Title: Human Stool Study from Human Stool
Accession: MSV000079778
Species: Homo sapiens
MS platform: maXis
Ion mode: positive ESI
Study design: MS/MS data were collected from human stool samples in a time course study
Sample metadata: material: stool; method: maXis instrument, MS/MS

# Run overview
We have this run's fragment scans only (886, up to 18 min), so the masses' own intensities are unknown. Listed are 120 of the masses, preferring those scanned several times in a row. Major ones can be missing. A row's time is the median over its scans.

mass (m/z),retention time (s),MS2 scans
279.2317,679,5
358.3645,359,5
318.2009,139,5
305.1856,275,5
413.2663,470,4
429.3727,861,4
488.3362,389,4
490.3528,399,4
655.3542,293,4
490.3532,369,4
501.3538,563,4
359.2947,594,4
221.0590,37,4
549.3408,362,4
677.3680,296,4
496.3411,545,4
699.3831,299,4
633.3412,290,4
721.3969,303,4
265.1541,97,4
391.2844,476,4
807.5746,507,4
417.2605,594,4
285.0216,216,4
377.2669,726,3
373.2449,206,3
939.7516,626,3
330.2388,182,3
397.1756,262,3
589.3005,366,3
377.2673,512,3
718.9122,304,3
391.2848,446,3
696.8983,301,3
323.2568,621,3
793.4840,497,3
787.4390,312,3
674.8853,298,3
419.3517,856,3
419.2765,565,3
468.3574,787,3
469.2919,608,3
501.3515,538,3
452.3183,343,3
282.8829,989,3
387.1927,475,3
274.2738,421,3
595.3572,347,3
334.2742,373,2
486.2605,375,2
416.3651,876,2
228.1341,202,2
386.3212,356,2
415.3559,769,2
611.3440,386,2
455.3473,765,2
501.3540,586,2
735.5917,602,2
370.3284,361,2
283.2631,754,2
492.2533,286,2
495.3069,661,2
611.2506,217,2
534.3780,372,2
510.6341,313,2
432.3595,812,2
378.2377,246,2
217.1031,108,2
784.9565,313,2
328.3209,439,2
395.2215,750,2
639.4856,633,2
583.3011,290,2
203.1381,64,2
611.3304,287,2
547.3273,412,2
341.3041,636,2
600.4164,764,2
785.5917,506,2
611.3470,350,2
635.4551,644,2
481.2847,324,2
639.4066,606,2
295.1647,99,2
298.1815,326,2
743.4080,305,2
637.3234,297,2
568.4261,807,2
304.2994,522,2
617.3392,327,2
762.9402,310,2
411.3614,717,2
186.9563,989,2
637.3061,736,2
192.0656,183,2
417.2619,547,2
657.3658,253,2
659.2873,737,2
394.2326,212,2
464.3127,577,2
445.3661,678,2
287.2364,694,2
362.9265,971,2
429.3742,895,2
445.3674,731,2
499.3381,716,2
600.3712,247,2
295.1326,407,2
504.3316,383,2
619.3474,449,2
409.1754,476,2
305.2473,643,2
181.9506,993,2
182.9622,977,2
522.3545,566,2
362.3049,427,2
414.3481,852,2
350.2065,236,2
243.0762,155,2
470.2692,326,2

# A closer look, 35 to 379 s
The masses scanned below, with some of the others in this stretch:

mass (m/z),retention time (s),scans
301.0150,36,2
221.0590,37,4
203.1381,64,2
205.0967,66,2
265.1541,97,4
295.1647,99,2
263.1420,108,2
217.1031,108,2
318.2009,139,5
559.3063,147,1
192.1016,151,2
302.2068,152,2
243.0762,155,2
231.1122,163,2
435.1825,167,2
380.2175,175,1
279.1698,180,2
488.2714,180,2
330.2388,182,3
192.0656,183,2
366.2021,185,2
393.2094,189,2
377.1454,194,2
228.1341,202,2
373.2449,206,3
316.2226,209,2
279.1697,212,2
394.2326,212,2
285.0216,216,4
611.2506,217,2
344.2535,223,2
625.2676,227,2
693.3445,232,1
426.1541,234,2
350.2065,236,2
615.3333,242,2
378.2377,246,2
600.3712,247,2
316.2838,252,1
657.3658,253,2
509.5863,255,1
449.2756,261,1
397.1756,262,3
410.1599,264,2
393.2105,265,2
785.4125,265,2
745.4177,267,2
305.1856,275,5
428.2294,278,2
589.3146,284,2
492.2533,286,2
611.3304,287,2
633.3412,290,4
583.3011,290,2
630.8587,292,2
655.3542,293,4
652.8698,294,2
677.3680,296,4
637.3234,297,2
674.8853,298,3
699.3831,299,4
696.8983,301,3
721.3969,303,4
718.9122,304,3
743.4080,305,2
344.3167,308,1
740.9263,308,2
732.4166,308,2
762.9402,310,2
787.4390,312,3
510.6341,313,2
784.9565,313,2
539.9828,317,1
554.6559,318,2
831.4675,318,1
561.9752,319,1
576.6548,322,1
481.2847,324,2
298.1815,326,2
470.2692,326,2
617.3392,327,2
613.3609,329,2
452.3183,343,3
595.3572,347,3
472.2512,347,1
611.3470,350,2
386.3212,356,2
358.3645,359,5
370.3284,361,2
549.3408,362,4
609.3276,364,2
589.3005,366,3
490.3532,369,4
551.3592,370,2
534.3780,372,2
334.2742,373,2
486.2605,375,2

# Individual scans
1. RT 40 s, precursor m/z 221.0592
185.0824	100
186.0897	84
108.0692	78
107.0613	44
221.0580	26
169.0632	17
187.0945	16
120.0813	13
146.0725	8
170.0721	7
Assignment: C10H10ClN4+; most likely C10H9ClN4 as [M+H]+. No structure assigned.
Assigned peaks: 107.0613 C6H7N2+; 108.0692 C6H8N2+•; 120.0813 C8H10N+; 146.0725 C8H8N3+ (C2H2ClN lost); 169.0632 C10H7N3+•; 170.0721 C10H8N3+ (H2ClN lost); 185.0824 C10H9N4+ (HCl lost); 186.0897 C10H10N4+•; 221.0580 C10H10ClN4+ precursor
Chance of each structure for C10H9ClN4 [M+H]+: 4-N-(6-chloropyridazin-3-yl)benzene-1,4-diamine, Nc1ccc(Nc2ccc(Cl)nn2)cc1: 0.28; 4-N-(5-chloropyrimidin-2-yl)benzene-1,4-diamine, Nc1ccc(Nc2ncc(Cl)cn2)cc1: 0.04; Nc1ccc(Nc2nccc(Cl)n2)cc1 (in silico): 0.03; none of these: 0.65

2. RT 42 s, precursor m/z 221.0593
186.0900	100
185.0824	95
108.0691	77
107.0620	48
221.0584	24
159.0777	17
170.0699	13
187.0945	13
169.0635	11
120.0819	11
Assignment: C10H10ClN4+; most likely C10H9ClN4 as [M+H]+. No structure assigned.
Assigned peaks: 108.0691 C6H8N2+•; 120.0819 C8H10N+; 169.0635 C10H7N3+•; 185.0824 C10H9N4+ (HCl lost); 186.0900 C10H10N4+•; 221.0584 C10H10ClN4+ precursor
Chance of each structure for C10H9ClN4 [M+H]+: 4-N-(6-chloropyridazin-3-yl)benzene-1,4-diamine, Nc1ccc(Nc2ccc(Cl)nn2)cc1: 0.28; 4-N-(5-chloropyrimidin-2-yl)benzene-1,4-diamine, Nc1ccc(Nc2ncc(Cl)cn2)cc1: 0.04; Nc1ccc(Nc2nccc(Cl)n2)cc1 (in silico): 0.03; none of these: 0.65

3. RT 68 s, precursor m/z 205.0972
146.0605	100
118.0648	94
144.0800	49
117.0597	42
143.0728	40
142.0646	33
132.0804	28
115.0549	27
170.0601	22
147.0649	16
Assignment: C11H12N2O2, [M+H]+: Tryptophan or an isomer (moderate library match). NC(Cc1c[nH]c2ccccc12)C(=O)O. (Indoles and derivatives).
Assigned peaks: 115.0549 C9H7+ (C2H6N2O2 lost); 118.0648 C8H8N+ (C3H5NO2 lost); 132.0804 C9H10N+ (C2H3NO2 lost); 142.0646 C10H8N+ (CH5NO2 lost); 143.0728 C10H9N+•; 144.0800 C10H10N+ (CH3NO2 lost); 146.0605 C9H8NO+ (C2H5NO lost); 170.0601 C11H8NO+ (H2O + NH3 lost)

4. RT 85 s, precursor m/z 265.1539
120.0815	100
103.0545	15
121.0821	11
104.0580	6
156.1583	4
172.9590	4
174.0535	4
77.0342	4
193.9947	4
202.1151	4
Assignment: C14H21N2O3+; most likely C14H20N2O3 as [M+H]+. No structure assigned. Likely class: Carboxylic acids and derivatives.
Assigned peaks: 103.0545 C8H7+; 120.0815 C8H10N+

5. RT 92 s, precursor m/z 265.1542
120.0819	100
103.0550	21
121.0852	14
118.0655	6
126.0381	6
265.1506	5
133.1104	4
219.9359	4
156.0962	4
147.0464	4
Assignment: C14H21N2O3+; most likely C14H20N2O3 as [M+H]+. No structure assigned. Likely class: Carboxylic acids and derivatives.
Assigned peaks: 103.0550 C8H7+; 118.0655 C8H8N+; 120.0819 C8H10N+
Chance of each structure for C14H20N2O3 [M+H]+: Phenylalanylvaline, CC(C)C(NC(=O)C(N)Cc1ccccc1)C(=O)O: 0.22; 2-[[(2S)-2-amino-3-phenylpropanoyl]amino]pentanoic acid, CCCC(NC(=O)C(N)Cc1ccccc1)C(=O)O (in silico): 0.03; none of these: 0.75

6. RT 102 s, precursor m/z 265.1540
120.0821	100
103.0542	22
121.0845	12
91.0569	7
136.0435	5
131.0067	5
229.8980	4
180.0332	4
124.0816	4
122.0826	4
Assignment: C14H21N2O3+; most likely C14H20N2O3 as [M+H]+. No structure assigned. Likely class: Carboxylic acids and derivatives.
Assigned peaks: 103.0542 C8H7+; 120.0821 C8H10N+

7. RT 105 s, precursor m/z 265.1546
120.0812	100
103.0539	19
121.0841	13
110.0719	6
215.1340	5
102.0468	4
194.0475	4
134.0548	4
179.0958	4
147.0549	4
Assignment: C14H21N2O3+; most likely C14H20N2O3 as [M+H]+. No structure assigned. Likely class: Carboxylic acids and derivatives.
Assigned peaks: 103.0539 C8H7+; 120.0812 C8H10N+
Chance of each structure for C14H20N2O3 [M+H]+: 2-(butylcarbamoylamino)-3-phenylpropanoic acid, CCCCNC(=O)NC(Cc1ccccc1)C(=O)O: 0.19; none of these: 0.81

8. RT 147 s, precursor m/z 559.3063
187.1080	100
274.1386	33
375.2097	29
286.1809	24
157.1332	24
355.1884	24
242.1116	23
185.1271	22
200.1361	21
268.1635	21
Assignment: No formula scored well. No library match.

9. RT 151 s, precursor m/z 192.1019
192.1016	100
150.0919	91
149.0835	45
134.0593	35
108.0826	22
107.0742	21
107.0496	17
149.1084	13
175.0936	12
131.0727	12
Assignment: The ion is C11H14NO2+.
Assigned peaks: 107.0496 C7H7O+ (C4H7NO lost); 107.0742 C7H9N+•; 131.0727 C9H9N+•; 134.0593 C8H8NO+ (C3H6O lost); 149.0835 C9H11NO+•; 150.0919 C9H12NO+ (C2H2O lost); 192.1016 C11H14NO2+ precursor

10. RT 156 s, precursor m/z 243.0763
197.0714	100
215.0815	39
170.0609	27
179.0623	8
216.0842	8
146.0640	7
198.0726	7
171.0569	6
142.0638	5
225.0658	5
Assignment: C13H11N2O3+; most likely C13H10N2O3 as [M+H]+. No structure assigned.
Assigned peaks: 170.0609 C11H8NO+ (C2H3NO2 lost); 197.0714 C12H9N2O+ (CH2O2 lost); 215.0815 C12H11N2O2+ (CO lost); 225.0658 C13H9N2O2+ (H2O lost)
Chance of each structure for C13H10N2O3 [M+H]+: Cc1nc(C(=O)O)cc2c1[nH]c1ccc(O)cc12 (in silico): 0.08; 5-(6-hydroxy-1H-indol-3-yl)-1H-pyrrole-2-carboxylic acid, O=C(O)c1ccc(-c2c[nH]c3cc(O)ccc23)[nH]1: 0.04; Cc1nc(C(=O)O)cc2c1[nH]c1cc(O)ccc12 (in silico): 0.03; 5-(4-hydroxy-1H-indol-3-yl)-1H-pyrrole-2-carboxylic acid, O=C(O)c1ccc(-c2c[nH]c3cccc(O)c23)[nH]1: 0.03; none of these: 0.82

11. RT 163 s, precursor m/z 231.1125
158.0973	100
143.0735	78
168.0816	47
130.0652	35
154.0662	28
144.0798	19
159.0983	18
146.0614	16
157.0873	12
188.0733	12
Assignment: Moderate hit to Tetrahydroharman-3-carboxylic acid, CC1NC(C(=O)O)Cc2c1[nH]c1ccccc21; C13H14N2O2 as [M+H]+. The formula is firmer than the structure. Compound class: Alkaloids and derivatives > Harmala alkaloids.
Assigned peaks: 130.0652 C9H8N+; 143.0735 C10H9N+•; 146.0614 C9H8NO+ (C4H7NO lost); 154.0662 C11H8N+ (C2H7NO2 lost); 158.0973 C11H12N+ (C2H3NO2 lost); 168.0816 C12H10N+ (CH5NO2 lost)

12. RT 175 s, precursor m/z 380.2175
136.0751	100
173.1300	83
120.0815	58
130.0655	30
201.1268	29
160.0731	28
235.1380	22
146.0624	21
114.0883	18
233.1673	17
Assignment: By mass alone: 130.0655 C9H8N+, 120.0815 C8H10N+. Commonly read as 130.0655 (indole methylene), 120.0815 (phenylalanine immonium), though other structures fit. No formula scored well. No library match.

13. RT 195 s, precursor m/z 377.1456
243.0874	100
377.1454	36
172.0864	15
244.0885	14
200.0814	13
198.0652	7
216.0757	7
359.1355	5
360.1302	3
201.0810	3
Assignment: [M+H]+ of C17H20N4O6: Riboflavin, Cc1cc2nc3c(=O)[nH]c(=O)nc-3n(CC(O)C(O)C(O)CO)c2cc1C. Likely class: Pteridines and derivatives.
Assigned peaks: 172.0864 C10H10N3+; 198.0652 C11H8N3O+; 200.0814 C11H10N3O+; 216.0757 C11H10N3O2+; 359.1355 C17H19N4O5+ (H2O lost); 377.1454 C17H21N4O6+ precursor
Chance of each structure for C17H20N4O6 [M+H]+: Riboflavin, Cc1cc2nc3c(=O)[nH]c(=O)nc-3n(CC(O)C(O)C(O)CO)c2cc1C: 0.93; none of these: 0.07

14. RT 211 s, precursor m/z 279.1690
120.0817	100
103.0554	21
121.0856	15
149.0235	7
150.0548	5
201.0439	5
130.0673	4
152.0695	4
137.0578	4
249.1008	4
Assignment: C15H23N2O3+; most likely C15H22N2O3 as [M+H]+. No structure assigned. Likely class: Carboxylic acids and derivatives.
Assigned peaks: 103.0554 C8H7+; 120.0817 C8H10N+; 149.0235 C8H5O3+; 150.0548 C8H8NO2+; 152.0695 C8H10NO2+

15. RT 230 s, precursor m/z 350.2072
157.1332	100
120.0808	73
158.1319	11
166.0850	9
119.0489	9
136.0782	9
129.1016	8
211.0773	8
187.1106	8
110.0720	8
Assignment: C18H28N3O4+; most likely C18H27N3O4 as [M+H]+. No structure assigned.
Assigned peaks: 110.0720 C5H8N3+; 119.0489 C8H7O+; 120.0808 C8H10N+; 129.1016 C6H13N2O+; 157.1332 C8H17N2O+
Chance of each structure for C18H27N3O4 [M+H]+: Leu-Ala-Phe, CC(C)CC(N)C(=O)NC(C)C(=O)NC(Cc1ccccc1)C(=O)O: 0.11; Ala-Leu-Phe, CC(C)CC(NC(=O)C(C)N)C(=O)NC(Cc1ccccc1)C(=O)O: 0.06; Ala-Ile-Phe, CCC(C)C(NC(=O)C(C)N)C(=O)NC(Cc1ccccc1)C(=O)O: 0.03; none of these: 0.80

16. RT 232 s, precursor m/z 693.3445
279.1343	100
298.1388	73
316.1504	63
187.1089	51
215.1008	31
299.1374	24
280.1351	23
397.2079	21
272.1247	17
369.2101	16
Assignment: C32H49N6O11+; most likely C32H48N6O11 as [M+H]+. No structure assigned. Likely class: Polypeptides.
Assigned peaks: 187.1089 C8H15N2O3+; 215.1008 C7H13N5O3+•; 272.1247 C11H18N3O5+; 298.1388 C13H20N3O5+; 316.1504 C13H22N3O6+
Chance of each structure for C32H48N6O11 [M+H]+: CC(C)C(NC(=O)C(N)CC(=O)O)C(=O)NC(C(=O)NC(C(=O)N1CCCC1C(=O)NC(Cc1ccc(O)cc1)C(=O)O)C(C)C)C(C)O (in silico): 0.20; none of these: 0.80

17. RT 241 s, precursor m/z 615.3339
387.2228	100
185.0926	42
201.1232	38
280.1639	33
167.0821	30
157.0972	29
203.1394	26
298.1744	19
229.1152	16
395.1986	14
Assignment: C27H47N6O10+; most likely C27H46N6O10 as [M+H]+. No structure assigned. Likely class: Polypeptides.
Assigned peaks: 157.0972 C7H13N2O2+; 167.0821 C8H11N2O2+; 185.0926 C8H13N2O3+; 201.1232 C9H17N2O3+; 203.1394 C9H19N2O3+; 229.1152 C5H17N4O6+

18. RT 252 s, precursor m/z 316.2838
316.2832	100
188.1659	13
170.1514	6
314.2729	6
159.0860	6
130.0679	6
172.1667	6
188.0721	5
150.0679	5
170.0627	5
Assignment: Best ion formula, uncertain: C18H38NO3+.

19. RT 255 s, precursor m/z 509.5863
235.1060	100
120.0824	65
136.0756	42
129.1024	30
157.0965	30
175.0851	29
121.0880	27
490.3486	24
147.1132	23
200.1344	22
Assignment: No formula scored well. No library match.

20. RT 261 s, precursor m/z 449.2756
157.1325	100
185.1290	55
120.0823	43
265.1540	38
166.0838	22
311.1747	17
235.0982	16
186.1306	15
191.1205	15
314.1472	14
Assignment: Best ion formula, uncertain: C23H37N4O5+.
Assigned peaks: 157.1325 C8H17N2O+; 185.1290 C9H17N2O2+; 265.1540 C14H21N2O3+; 311.1747 C16H25NO5+•

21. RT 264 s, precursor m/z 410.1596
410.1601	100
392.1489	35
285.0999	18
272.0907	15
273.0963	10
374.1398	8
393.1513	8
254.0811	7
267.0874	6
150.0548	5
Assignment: C23H24NO6+; most likely C23H23NO6 as [M+H]+. No structure assigned.
Assigned peaks: 150.0548 C8H8NO2+; 254.0811 C15H12NO3+; 267.0874 C13H15O6+; 272.0907 C15H14NO4+; 285.0999 C16H15NO4+•; 374.1398 C23H20NO4+ (2 H2O lost); 392.1489 C23H22NO5+ (H2O lost); 410.1601 C23H24NO6+ precursor

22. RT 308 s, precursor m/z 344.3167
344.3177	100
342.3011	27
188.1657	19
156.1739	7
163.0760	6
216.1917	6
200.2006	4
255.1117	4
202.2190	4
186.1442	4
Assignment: Best ion formula, uncertain: C20H42NO3+.

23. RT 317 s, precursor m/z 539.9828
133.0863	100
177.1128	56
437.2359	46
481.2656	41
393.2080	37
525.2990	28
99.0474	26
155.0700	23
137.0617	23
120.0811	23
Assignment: By mass alone: 120.0811 C8H10N+. Commonly read as 120.0811 (phenylalanine immonium), though other structures fit. No formula scored well. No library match.

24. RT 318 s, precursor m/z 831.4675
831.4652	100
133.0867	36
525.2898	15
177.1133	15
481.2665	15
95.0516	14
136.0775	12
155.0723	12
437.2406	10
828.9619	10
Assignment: By mass alone: 133.0867 C6H13O3+. Commonly read as 133.0867 (polyethylene glycol unit), though other structures fit. No formula scored well. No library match.

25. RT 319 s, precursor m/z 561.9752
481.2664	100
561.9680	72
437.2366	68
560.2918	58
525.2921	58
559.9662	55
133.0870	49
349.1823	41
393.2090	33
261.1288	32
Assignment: No formula scored well. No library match.

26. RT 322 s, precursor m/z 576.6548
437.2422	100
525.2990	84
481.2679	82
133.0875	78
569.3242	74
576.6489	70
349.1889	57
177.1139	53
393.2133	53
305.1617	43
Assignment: No formula scored well. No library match.

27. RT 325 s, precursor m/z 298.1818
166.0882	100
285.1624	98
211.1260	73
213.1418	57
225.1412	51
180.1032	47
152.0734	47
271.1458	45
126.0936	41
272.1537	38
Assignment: No formula scored well. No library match.

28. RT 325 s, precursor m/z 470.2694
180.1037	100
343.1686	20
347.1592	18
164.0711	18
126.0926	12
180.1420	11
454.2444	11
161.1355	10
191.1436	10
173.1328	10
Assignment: By mass alone: 173.1328 C13H17+, 126.0926 C7H12NO+. No formula scored well. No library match.

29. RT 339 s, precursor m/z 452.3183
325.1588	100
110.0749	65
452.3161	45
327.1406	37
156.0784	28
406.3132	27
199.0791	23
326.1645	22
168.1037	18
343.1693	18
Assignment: Mass differences fit CH2O2 to 406.3132. No formula scored well. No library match.

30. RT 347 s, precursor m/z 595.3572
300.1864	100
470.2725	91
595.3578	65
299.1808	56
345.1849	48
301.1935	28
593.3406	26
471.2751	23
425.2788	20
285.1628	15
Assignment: No formula scored well. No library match.

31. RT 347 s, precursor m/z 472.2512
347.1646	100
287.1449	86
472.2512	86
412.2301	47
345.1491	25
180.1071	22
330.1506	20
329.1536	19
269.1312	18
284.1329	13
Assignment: Mass differences fit C2H4O2 to 412.2301. No formula scored well. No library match.

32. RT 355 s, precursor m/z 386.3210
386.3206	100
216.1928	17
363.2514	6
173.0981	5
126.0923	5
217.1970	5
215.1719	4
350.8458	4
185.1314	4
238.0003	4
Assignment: By mass alone: 126.0923 C7H12NO+. No formula scored well. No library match.

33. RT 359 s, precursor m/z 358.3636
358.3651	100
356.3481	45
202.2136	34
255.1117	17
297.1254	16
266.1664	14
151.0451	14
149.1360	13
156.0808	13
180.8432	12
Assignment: By mass alone: 156.0808 C11H10N+. No formula scored well. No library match.

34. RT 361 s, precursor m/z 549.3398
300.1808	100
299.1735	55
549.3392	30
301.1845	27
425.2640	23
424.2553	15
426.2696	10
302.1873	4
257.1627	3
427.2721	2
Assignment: C32H45N4O4+; most likely C32H44N4O4 as [M+H]+. No structure assigned. A better scan would help confirm this.
Assigned peaks: 300.1808 C13H24N4O4+•; 549.3392 C32H45N4O4+ precursor

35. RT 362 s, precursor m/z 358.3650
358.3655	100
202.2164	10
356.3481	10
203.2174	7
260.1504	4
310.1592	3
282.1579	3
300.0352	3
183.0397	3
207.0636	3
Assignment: Best ion formula, uncertain: C22H48NO2+. A better scan would help confirm this.

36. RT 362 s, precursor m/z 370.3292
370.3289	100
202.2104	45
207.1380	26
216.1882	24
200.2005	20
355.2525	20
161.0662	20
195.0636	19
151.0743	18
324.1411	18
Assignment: Best ion formula, uncertain: C22H44NO3+. A better scan would help confirm this. Much of the strong signal is not assigned to this ion.

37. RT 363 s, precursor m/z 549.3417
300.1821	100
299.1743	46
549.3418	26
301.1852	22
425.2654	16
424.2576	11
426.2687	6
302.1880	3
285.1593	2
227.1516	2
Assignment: C32H45N4O4+; most likely C32H44N4O4 as [M+H]+. No structure assigned. Likely class: Tetrapyrroles and derivatives. A better scan would help confirm this.
Assigned peaks: 299.1743 C18H23N2O2+; 300.1821 C18H24N2O2+•; 424.2576 C25H34N3O3+; 425.2654 C25H35N3O3+•; 549.3418 C32H45N4O4+ precursor

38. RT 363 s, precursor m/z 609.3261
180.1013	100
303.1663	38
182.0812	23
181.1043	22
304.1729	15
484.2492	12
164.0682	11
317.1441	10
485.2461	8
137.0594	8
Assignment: C33H45N4O7+; most likely C33H44N4O7 as [M+H]+. No structure assigned. Likely class: Tetrapyrroles and derivatives. A better scan would help confirm this.
Assigned peaks: 137.0594 C8H9O2+; 180.1013 C10H14NO2+; 182.0812 C9H12NO3+; 303.1663 C12H23N4O5+; 317.1441 C12H21N4O6+; 484.2492 C31H34NO4+; 485.2461 C30H33N2O4+
Chance of each structure for C33H44N4O7 [M+H]+: CCC1=C(C)C(Cc2[nH]c(Cc3[nH]c(CC4NC(=O)C(C)=C4CCO)c(C)c3CCC(=O)O)c(CCC(=O)O)c2C)NC1=O: 0.22; CC=C1C(=O)NC(Cc2[nH]c(Cc3[nH]c(=CC4NC(=O)C(C)C4CC)c(=CO)c3CCC(=O)O)c(CCC(=O)O)c2C)C1C: 0.03; CCC1C(=O)NC(Cc2[nH]c(Cc3[nH]c(C=C4NC(=O)C(C)C4CC)c(C)c3CCC(=O)O)c(CCC(=O)O)c2C)C1=CO: 0.03; none of these: 0.72

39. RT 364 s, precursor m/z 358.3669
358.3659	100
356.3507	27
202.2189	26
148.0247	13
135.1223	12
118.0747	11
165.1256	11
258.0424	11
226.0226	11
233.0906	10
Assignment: Best ion formula, uncertain: C22H48NO2+.

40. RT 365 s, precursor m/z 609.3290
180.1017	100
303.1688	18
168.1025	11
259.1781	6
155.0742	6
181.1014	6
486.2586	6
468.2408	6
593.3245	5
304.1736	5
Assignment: C33H45N4O7+; most likely C33H44N4O7 as [M+H]+. No structure assigned. Likely class: Tetrapyrroles and derivatives. A better scan would help confirm this.
Assigned peaks: 168.1025 C9H14NO2+; 180.1017 C10H14NO2+; 181.1014 C14H13+; 486.2586 C26H36N3O6+
Chance of each structure for C33H44N4O7 [M+H]+: CCC1=C(C)C(Cc2[nH]c(Cc3[nH]c(CC4NC(=O)C(C)=C4CCO)c(C)c3CCC(=O)O)c(CCC(=O)O)c2C)NC1=O: 0.22; CC=C1C(=O)NC(Cc2[nH]c(Cc3[nH]c(=CC4NC(=O)C(C)C4CC)c(=CO)c3CCC(=O)O)c(CCC(=O)O)c2C)C1C: 0.03; CCC1C(=O)NC(Cc2[nH]c(Cc3[nH]c(C=C4NC(=O)C(C)C4CC)c(C)c3CCC(=O)O)c(CCC(=O)O)c2C)C1=CO: 0.03; none of these: 0.72

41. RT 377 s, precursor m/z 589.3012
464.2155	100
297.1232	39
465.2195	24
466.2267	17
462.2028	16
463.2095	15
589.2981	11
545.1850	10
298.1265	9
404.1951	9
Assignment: C33H41N4O6+; most likely C33H40N4O6 as [M+H]+. No structure assigned. Likely class: Tetrapyrroles and derivatives. A better scan would help confirm this.
Assigned peaks: 297.1232 C17H17N2O3+; 404.1951 C24H26N3O3+; 462.2028 C26H28N3O5+; 463.2095 C28H31O6+; 464.2155 C26H30N3O5+; 466.2267 C30H30N2O3+•; 589.2981 C33H41N4O6+ precursor
Chance of each structure for C33H40N4O6 [M+H]+: CCC1=C(C)C(C=c2[nH]c(=Cc3[nH]c(CC4NC(=O)C(C)=C4CC)c(C)c3CCC(=O)O)c(CCC(=O)O)c2C)=NC1=O: 0.38; none of these: 0.62

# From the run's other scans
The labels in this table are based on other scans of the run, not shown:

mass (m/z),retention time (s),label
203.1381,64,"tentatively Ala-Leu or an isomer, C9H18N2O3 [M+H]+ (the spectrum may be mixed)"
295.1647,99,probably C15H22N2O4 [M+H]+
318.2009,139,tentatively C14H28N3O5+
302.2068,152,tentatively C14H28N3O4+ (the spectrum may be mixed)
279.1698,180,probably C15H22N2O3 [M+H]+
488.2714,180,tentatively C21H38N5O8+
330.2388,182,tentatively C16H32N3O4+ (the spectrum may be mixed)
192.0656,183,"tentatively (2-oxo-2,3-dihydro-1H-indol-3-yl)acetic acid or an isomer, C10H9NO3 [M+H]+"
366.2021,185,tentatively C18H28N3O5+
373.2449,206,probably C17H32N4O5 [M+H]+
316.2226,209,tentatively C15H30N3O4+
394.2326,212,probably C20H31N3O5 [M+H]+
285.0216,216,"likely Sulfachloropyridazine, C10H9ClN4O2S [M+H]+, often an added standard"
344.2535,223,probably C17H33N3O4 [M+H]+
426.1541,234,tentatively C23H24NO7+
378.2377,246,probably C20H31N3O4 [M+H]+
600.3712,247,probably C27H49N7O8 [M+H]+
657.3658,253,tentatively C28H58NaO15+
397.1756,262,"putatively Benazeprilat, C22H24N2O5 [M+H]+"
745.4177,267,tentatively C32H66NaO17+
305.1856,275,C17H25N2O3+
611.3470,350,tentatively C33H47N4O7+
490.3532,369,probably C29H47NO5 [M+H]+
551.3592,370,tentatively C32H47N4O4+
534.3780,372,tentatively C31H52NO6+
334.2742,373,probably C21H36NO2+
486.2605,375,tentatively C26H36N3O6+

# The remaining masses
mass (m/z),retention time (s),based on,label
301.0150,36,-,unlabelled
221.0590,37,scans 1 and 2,probably C10H9ClN4 [M+H]+
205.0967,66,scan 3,"tentatively Tryptophan or an isomer, C11H12N2O2 [M+H]+"
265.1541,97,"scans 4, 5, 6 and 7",probably C14H20N2O3 [M+H]+
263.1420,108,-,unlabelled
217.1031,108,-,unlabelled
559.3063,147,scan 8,unlabelled
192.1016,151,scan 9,C11H14NO2+
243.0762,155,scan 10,probably C13H10N2O3 [M+H]+
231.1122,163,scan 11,"tentatively Tetrahydroharman-3-carboxylic acid or an isomer, C13H14N2O2 [M+H]+"
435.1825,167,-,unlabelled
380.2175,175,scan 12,unlabelled
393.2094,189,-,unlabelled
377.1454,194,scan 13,"Riboflavin, C17H20N4O6 [M+H]+"
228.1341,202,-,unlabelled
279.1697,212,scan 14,probably C15H22N2O3 [M+H]+
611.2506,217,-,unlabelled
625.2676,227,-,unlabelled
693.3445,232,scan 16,probably C32H48N6O11 [M+H]+
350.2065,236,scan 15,probably C18H27N3O4 [M+H]+
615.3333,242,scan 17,probably C27H46N6O10 [M+H]+
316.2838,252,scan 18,tentatively C18H38NO3+
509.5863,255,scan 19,unlabelled
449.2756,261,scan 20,tentatively C23H37N4O5+
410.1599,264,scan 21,probably C23H23NO6 [M+H]+
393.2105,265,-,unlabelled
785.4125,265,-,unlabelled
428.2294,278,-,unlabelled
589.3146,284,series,"likely an ethoxylated polymer, in a series 44.026 Da apart in neutral mass"
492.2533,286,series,"likely an ethoxylated polymer, in a series 44.026 Da apart in neutral mass"
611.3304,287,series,"likely an ethoxylated polymer, in a series 44.026 Da apart in neutral mass"
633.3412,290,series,"likely an ethoxylated polymer, in a series 44.026 Da apart in neutral mass"
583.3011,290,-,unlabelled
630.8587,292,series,"likely an ethoxylated polymer, in a series 44.026 Da apart in neutral mass"
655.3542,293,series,"likely an ethoxylated polymer, in a series 44.026 Da apart in neutral mass"
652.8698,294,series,"likely an ethoxylated polymer, in a series 44.026 Da apart in neutral mass"
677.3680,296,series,"likely an ethoxylated polymer, in a series 44.026 Da apart in neutral mass"
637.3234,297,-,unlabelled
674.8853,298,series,"likely an ethoxylated polymer, in a series 44.026 Da apart in neutral mass"
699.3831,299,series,"likely an ethoxylated polymer, in a series 44.026 Da apart in neutral mass"
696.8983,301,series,"likely an ethoxylated polymer, in a series 44.026 Da apart in neutral mass"
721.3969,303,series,"likely an ethoxylated polymer, in a series 44.026 Da apart in neutral mass"
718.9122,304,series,"likely an ethoxylated polymer, in a series 44.026 Da apart in neutral mass"
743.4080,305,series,"likely an ethoxylated polymer, in a series 44.026 Da apart in neutral mass"
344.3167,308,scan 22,tentatively C20H42NO3+
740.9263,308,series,"likely an ethoxylated polymer, in a series 44.026 Da apart in neutral mass"
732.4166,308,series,"likely an ethoxylated polymer, in a series 44.026 Da apart in neutral mass"
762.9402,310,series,"likely an ethoxylated polymer, in a series 44.026 Da apart in neutral mass"
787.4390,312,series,"likely an ethoxylated polymer, in a series 44.026 Da apart in neutral mass"
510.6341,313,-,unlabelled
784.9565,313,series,"likely an ethoxylated polymer, in a series 44.026 Da apart in neutral mass"
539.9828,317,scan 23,unlabelled
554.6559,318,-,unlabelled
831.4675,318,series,"likely an ethoxylated polymer, in a series 44.026 Da apart in neutral mass"
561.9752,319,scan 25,unlabelled
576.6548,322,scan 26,unlabelled
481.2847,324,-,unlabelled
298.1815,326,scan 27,unlabelled
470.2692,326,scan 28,unlabelled
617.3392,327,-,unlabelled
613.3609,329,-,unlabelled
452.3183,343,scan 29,unlabelled
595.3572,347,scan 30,unlabelled
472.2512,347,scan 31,unlabelled
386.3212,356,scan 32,unlabelled
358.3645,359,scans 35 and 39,tentatively C22H48NO2+
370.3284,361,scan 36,tentatively C22H44NO3+ (the spectrum may be mixed)
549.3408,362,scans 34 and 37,probably C32H44N4O4 [M+H]+
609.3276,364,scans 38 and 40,probably C33H44N4O7 [M+H]+
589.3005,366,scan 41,probably C33H40N4O6 [M+H]+